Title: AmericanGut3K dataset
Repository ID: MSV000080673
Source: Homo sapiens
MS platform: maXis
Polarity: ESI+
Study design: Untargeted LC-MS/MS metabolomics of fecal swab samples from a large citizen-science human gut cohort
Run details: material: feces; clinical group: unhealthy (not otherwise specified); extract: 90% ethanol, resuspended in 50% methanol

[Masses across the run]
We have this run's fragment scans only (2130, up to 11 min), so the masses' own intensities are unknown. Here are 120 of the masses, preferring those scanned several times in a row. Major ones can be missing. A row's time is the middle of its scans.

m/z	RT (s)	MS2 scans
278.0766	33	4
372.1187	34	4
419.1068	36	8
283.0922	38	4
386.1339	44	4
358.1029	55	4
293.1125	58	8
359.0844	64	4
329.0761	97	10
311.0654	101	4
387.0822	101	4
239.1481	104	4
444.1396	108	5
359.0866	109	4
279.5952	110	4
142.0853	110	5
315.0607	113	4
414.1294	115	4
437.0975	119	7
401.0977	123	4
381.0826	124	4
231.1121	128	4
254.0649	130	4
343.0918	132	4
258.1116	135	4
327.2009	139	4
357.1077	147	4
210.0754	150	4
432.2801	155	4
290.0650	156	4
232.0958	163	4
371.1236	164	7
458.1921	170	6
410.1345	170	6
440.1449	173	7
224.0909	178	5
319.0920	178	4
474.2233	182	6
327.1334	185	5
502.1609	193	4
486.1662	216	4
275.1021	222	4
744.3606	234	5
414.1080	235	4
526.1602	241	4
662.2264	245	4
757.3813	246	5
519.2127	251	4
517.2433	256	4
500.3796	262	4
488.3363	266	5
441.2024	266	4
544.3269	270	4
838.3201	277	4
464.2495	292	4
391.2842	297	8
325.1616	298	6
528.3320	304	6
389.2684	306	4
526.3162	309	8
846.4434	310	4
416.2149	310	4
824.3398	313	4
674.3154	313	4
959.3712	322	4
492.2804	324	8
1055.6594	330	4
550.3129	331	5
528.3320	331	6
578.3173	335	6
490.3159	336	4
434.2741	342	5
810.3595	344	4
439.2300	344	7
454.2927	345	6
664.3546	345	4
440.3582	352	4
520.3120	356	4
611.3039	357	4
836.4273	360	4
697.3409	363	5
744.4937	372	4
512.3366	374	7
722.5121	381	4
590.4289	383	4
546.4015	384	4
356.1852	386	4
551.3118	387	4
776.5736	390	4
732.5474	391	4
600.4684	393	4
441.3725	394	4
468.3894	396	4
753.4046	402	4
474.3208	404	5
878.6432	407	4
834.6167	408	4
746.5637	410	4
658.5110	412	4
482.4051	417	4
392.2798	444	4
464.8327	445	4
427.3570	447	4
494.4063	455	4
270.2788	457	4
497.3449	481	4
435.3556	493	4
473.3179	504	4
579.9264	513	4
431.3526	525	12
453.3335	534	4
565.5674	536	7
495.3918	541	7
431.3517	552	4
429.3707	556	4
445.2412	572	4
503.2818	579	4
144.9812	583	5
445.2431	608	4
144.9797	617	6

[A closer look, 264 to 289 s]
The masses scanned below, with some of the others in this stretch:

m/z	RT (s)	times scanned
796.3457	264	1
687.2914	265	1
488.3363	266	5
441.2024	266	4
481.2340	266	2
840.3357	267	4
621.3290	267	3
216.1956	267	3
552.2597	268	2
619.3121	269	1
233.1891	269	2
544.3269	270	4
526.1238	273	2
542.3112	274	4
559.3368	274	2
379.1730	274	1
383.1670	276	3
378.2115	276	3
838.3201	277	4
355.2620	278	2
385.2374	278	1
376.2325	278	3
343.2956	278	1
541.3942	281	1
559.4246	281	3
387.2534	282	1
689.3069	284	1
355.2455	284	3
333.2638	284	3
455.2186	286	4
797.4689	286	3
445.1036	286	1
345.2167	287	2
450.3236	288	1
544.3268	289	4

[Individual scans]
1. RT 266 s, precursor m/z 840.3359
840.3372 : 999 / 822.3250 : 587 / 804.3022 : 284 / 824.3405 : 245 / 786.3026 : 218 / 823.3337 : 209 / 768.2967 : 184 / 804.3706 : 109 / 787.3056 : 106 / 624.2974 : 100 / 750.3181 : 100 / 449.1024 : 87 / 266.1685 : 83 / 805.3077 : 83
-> Mass differences fit H2O to 822.3250, 3 H2O to 786.3026. No formula scored well. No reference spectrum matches.

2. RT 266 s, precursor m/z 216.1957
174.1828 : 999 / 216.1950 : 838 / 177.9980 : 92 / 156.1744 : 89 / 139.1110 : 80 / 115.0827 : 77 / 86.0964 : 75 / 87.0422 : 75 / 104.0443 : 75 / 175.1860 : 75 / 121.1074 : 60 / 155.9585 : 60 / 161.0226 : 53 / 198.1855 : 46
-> Ion formula C12H26NO2+; adduct and structure open. A better scan would help confirm this. Some main peaks are unassigned, so the spectrum may be mixed.

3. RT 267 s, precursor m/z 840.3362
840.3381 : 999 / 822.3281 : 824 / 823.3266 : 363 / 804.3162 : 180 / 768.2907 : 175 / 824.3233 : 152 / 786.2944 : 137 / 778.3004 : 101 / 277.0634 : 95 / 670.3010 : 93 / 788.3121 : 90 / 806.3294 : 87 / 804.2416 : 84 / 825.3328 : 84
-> Mass differences fit H2O to 822.3281, 2 H2O to 804.3162. No formula scored well. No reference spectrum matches.

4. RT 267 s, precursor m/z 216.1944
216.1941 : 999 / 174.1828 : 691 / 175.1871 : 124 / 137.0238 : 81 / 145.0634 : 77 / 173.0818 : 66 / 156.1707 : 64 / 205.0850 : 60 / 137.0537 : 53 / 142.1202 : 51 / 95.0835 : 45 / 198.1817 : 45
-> Mass differences fit C2H2O to 174.1828. Ion formula C12H26NO2+; adduct and structure open. A better scan would help confirm this.

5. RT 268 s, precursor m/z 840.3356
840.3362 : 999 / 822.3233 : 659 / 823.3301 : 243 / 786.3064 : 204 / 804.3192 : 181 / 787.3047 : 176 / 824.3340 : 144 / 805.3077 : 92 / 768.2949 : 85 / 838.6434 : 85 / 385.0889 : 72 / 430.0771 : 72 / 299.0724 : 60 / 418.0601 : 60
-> Mass differences fit H2O to 822.3233, 3 H2O to 786.3064. No formula scored well. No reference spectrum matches.

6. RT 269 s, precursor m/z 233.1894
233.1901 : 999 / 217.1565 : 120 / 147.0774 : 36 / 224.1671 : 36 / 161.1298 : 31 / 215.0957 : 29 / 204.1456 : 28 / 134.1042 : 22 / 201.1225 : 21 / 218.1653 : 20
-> Best ion formula, uncertain: C16H25O+. The call may need more than this one scan.

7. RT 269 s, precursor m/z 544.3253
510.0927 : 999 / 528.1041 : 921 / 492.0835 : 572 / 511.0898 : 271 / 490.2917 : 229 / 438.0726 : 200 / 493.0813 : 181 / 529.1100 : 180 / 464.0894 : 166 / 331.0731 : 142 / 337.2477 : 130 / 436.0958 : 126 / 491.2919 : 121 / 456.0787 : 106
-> Mass differences fit 3 H2O to 490.2917. Best ion formula, uncertain: C31H46NO7+. A better scan would help confirm this. Some main peaks are unassigned, so the spectrum may be mixed.

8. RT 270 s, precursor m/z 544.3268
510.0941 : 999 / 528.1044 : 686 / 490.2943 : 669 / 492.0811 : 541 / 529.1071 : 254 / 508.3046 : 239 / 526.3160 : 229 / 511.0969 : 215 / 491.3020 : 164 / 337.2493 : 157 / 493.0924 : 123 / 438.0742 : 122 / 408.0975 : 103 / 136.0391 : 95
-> Mass differences fit H2O to 526.3160, 2 H2O to 508.3046, 3 H2O to 490.2943. Ion formula C31H46NO7+; adduct and structure open. A better scan would help confirm this. Some main peaks are unassigned, so the spectrum may be mixed.

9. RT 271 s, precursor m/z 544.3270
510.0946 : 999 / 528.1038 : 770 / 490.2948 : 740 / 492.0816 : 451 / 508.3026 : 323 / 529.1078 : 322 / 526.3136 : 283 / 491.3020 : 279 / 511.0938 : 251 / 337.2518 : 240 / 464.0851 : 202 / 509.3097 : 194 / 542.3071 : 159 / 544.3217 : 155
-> Mass differences fit H2O to 526.3136, 2 H2O to 508.3026, 3 H2O to 490.2948. Ion formula C31H46NO7+; adduct and structure open. A better scan would help confirm this. Some main peaks are unassigned, so the spectrum may be mixed.

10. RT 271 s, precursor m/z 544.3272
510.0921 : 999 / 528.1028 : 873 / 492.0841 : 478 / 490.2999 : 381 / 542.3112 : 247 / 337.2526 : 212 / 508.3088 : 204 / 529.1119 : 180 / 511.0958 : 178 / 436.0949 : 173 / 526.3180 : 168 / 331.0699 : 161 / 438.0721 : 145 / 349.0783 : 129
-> Mass differences fit H2O to 526.3180. Ion formula C31H46NO7+; adduct and structure open. A better scan would help confirm this. Some main peaks are unassigned, so the spectrum may be mixed.

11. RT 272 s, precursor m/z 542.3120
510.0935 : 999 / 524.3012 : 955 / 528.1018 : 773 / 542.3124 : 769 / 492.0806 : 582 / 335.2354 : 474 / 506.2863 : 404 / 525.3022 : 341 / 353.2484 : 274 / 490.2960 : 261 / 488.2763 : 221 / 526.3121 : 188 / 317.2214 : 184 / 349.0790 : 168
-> Mass differences fit H2O to 524.3012. Best ion formula, uncertain: C31H44NO7+. A better scan would help confirm this.

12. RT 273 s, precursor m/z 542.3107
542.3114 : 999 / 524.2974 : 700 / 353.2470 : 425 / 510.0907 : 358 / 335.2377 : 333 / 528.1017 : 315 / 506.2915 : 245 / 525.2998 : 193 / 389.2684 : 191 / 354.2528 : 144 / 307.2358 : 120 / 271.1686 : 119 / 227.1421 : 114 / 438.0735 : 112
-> Mass differences fit H2O to 524.2974. Best ion formula, uncertain: C31H44NO7+. (p = 0.54)

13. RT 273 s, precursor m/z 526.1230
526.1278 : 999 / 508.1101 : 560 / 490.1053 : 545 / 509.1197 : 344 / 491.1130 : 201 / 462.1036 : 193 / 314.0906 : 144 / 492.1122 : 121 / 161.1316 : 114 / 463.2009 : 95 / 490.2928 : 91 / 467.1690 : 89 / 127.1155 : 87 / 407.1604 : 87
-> Mass differences fit H2O to 508.1101. Fragments with one fitting formula: 161.1316 C12H17+. No formula scored well. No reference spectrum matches.

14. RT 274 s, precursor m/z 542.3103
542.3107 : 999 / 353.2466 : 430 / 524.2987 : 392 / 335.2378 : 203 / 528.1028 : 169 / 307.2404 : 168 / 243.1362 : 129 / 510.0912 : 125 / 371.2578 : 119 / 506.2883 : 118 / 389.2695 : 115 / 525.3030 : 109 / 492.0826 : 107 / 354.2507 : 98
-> Mass differences fit H2O to 524.2987, 2 H2O to 506.2883. C31H44NO7+; most likely C31H43NO7 as [M+H]+. No structure assigned. A better scan would help confirm this. (p = 0.74)

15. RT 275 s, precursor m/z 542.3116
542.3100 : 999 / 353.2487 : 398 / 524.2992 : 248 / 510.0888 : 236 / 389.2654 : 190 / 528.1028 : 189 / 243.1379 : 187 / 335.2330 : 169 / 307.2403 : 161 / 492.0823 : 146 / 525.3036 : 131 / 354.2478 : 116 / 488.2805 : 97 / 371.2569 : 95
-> Mass differences fit H2O to 524.2992, 3 H2O to 488.2805. C31H44NO7+; most likely C31H43NO7 as [M+H]+. No structure assigned. A better scan would help confirm this. (p = 0.74)

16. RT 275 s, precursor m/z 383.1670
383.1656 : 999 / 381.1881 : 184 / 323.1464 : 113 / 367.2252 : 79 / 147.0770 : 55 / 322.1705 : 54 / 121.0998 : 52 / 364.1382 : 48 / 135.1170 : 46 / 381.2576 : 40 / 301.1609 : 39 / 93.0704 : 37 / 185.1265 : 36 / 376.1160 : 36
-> Mass differences fit C2H4O2 to 323.1464. Best ion formula, uncertain: C17H28NaO8+. A better scan would help confirm this.

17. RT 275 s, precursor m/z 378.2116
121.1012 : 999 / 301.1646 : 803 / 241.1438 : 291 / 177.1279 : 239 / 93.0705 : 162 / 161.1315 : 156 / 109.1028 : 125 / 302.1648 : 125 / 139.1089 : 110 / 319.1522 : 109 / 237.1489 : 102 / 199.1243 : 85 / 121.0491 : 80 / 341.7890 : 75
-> Best ion formula, uncertain: C17H32NO8+. (p = 0.57)

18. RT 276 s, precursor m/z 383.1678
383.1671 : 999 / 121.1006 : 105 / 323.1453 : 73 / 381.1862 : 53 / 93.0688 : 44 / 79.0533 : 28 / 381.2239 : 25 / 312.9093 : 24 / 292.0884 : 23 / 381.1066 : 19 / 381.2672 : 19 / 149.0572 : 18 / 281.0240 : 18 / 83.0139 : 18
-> Mass differences fit C2H4O2 to 323.1453. Best ion formula, uncertain: C17H28NaO8+.

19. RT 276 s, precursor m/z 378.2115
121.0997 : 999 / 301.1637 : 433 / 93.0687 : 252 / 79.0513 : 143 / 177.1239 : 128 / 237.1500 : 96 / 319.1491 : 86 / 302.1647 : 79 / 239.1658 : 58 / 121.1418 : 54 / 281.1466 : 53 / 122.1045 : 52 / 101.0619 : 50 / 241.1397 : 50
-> Best ion formula, uncertain: C17H32NO8+. A better scan would help confirm this.

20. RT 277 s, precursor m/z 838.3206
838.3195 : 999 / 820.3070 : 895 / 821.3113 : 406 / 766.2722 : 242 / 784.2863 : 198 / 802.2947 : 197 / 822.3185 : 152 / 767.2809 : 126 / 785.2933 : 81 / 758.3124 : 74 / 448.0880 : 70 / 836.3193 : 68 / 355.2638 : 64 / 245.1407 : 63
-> Mass differences fit H2O to 820.3070, 2 H2O to 802.2947, 3 H2O to 784.2863. No formula scored well. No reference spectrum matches.

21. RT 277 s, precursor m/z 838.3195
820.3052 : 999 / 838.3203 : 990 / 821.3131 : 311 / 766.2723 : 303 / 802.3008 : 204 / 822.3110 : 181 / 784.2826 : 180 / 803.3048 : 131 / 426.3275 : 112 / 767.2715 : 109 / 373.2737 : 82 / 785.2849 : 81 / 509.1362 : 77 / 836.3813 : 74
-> Mass differences fit H2O to 820.3052, 2 H2O to 802.3008. No formula scored well. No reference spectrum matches.

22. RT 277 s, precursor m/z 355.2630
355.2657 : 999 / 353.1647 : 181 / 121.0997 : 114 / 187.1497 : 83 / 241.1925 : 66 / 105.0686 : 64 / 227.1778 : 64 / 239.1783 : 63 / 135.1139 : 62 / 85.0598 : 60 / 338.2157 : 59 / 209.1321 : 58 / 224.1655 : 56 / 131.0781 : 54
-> No formula scored well. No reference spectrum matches.

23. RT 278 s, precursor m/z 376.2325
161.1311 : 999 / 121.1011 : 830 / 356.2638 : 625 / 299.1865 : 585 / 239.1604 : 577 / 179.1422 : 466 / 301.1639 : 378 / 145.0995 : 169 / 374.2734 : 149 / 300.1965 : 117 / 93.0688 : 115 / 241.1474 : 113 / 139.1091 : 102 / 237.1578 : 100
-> C18H34NO7+; most likely C18H30O7 as [M+NH4]+. No structure assigned. A better scan would help confirm this. (p = 0.89)

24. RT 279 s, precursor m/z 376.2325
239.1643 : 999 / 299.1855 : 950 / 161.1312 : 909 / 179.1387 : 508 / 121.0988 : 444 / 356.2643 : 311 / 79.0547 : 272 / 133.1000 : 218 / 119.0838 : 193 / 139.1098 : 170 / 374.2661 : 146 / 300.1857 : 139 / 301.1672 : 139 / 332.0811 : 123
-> C18H34NO7+; most likely C18H30O7 as [M+NH4]+. No structure assigned. A better scan would help confirm this. (p = 0.89)

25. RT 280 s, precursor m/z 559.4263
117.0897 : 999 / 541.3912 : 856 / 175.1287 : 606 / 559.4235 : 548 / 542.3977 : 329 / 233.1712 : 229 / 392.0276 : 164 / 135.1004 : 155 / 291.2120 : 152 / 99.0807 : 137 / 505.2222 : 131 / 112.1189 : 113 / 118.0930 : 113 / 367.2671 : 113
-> Mass differences fit NH3 to 542.3977. Fragments with one fitting formula: 135.1004 C6H15O3+, 99.0807 C6H11O+. No formula scored well. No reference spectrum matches.

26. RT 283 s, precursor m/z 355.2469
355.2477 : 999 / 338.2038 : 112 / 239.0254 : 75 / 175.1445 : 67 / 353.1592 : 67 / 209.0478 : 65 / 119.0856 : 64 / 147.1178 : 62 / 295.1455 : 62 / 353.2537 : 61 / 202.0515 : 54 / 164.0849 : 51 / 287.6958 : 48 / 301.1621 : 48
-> Fragments with one fitting formula: 119.0856 C9H11+. No formula scored well. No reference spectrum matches.

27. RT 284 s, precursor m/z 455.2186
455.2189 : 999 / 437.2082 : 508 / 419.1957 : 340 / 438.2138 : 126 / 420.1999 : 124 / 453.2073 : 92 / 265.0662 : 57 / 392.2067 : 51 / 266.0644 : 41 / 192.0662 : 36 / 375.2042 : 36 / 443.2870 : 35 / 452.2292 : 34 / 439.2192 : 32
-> Mass differences fit H2O to 437.2082, 2 H2O to 419.1957. Best ion formula, uncertain: C25H31N2O6+. (p = 0.57).
Structure candidates for C25H30N2O6 [M+H]+, most likely first:
- beta-Funaltrexamine, COC(=O)C=CC(=O)NC1CCC2(O)C3Cc4ccc(O)c5c4C2(CCN3CC2CC2)C1O5: 0.20
- other: 0.80

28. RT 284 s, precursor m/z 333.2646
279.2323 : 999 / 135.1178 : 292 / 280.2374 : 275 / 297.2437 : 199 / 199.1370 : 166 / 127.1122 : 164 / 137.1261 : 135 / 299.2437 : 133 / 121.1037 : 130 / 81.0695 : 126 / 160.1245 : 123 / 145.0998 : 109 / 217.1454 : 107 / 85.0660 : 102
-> Mass differences fit 2 H2O to 297.2437, 3 H2O to 279.2323. Ion formula C18H37O5+; adduct and structure open. A better scan would help confirm this.

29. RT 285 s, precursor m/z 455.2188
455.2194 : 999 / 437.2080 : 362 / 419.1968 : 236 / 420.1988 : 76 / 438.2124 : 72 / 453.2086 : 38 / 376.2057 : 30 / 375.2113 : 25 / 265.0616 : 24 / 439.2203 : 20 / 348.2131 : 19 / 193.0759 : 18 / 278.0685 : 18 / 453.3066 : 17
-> Mass differences fit H2O to 437.2080, 2 H2O to 419.1968. C25H31N2O6+; most likely C25H30N2O6 as [M+H]+. No structure assigned. A better scan would help confirm this. (p = 0.73).
Structure candidates for C25H30N2O6 [M+H]+, most likely first:
- beta-Funaltrexamine, COC(=O)C=CC(=O)NC1CCC2(O)C3Cc4ccc(O)c5c4C2(CCN3CC2CC2)C1O5: 0.21
- other: 0.79

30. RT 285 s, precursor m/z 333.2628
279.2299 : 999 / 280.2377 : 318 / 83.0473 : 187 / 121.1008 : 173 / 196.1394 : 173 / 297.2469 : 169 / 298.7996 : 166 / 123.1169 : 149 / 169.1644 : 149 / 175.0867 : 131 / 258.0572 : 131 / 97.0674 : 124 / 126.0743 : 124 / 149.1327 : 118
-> Mass differences fit 3 H2O to 279.2299. Ion formula C18H37O5+; adduct and structure open.

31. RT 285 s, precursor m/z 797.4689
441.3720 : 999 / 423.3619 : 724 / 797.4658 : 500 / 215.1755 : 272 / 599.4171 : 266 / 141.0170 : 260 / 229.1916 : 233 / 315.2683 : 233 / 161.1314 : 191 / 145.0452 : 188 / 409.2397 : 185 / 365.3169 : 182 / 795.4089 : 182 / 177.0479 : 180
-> Best ion formula, uncertain: C42H69O14+.

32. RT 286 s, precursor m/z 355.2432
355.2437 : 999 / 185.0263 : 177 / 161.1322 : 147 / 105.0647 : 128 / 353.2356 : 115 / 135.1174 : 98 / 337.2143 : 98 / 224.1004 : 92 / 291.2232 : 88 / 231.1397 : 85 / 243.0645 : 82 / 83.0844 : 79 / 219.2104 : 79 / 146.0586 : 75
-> Best ion formula, uncertain: C18H36NaO5+. Another ion of the same compound would help confirm this.

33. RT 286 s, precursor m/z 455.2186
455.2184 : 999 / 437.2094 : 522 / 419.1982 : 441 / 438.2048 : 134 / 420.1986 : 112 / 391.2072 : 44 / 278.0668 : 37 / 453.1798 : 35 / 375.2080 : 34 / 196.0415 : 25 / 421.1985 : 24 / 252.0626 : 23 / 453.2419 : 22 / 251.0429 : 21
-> Mass differences fit 2 H2O to 419.1982. Best ion formula, uncertain: C25H31N2O6+. A better scan would help confirm this.

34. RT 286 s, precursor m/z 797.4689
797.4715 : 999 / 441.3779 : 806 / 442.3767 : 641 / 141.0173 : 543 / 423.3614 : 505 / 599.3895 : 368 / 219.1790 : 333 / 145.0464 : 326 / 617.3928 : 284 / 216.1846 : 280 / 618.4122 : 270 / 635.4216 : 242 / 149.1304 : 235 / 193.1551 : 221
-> Best ion formula, uncertain: C42H69O14+.

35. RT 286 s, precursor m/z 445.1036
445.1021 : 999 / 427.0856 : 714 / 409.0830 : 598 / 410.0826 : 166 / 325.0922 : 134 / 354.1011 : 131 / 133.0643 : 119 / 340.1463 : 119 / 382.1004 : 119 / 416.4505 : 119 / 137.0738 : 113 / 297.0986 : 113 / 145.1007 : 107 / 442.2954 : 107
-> Mass differences fit 2 H2O to 409.0830. Fragments with one fitting formula: 145.1007 C11H13+. No formula scored well. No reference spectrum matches.

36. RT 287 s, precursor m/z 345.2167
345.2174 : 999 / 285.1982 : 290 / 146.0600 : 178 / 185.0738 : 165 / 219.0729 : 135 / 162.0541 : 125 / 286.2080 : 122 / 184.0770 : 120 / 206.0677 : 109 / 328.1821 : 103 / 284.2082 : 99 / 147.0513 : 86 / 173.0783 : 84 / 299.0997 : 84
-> No formula scored well. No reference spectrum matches.

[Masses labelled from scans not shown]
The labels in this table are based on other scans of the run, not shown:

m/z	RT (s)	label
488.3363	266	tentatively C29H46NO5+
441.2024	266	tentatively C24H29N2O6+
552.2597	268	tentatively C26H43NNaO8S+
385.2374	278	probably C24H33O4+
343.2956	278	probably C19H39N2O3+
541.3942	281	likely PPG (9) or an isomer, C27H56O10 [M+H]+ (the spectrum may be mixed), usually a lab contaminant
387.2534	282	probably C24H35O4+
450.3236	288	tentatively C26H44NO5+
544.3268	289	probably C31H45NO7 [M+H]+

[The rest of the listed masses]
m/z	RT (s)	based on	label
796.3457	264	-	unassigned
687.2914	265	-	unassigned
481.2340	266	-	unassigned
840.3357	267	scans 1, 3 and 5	unassigned
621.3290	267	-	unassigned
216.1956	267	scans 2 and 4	probably C12H26NO2+ (the spectrum may be mixed)
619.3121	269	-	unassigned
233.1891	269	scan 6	tentatively C16H25O+
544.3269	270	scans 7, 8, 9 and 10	tentatively C31H46NO7+ (the spectrum may be mixed)
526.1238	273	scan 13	unassigned
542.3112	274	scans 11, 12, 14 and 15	probably C31H43NO7 [M+H]+
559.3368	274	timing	probably [M+NH4]+ of the molecule that gives 542.3112 (C31H43NO7)
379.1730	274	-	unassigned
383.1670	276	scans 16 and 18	tentatively C17H28NaO8+
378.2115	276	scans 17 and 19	tentatively C17H32NO8+
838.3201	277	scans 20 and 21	unassigned
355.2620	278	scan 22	unassigned
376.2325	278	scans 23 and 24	probably C18H30O7 [M+NH4]+
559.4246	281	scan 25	unassigned
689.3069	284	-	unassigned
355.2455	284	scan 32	tentatively C18H36NaO5+
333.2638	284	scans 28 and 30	probably C18H37O5+
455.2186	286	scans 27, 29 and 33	probably C25H30N2O6 [M+H]+
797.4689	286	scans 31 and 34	tentatively C42H69O14+
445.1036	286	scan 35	unassigned
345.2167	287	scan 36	unassigned

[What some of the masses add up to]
- At 274 s, 2 masses probably come from one molecule, C31H43NO7: 542.3112 [M+H]+ and 559.3368 [M+NH4]+.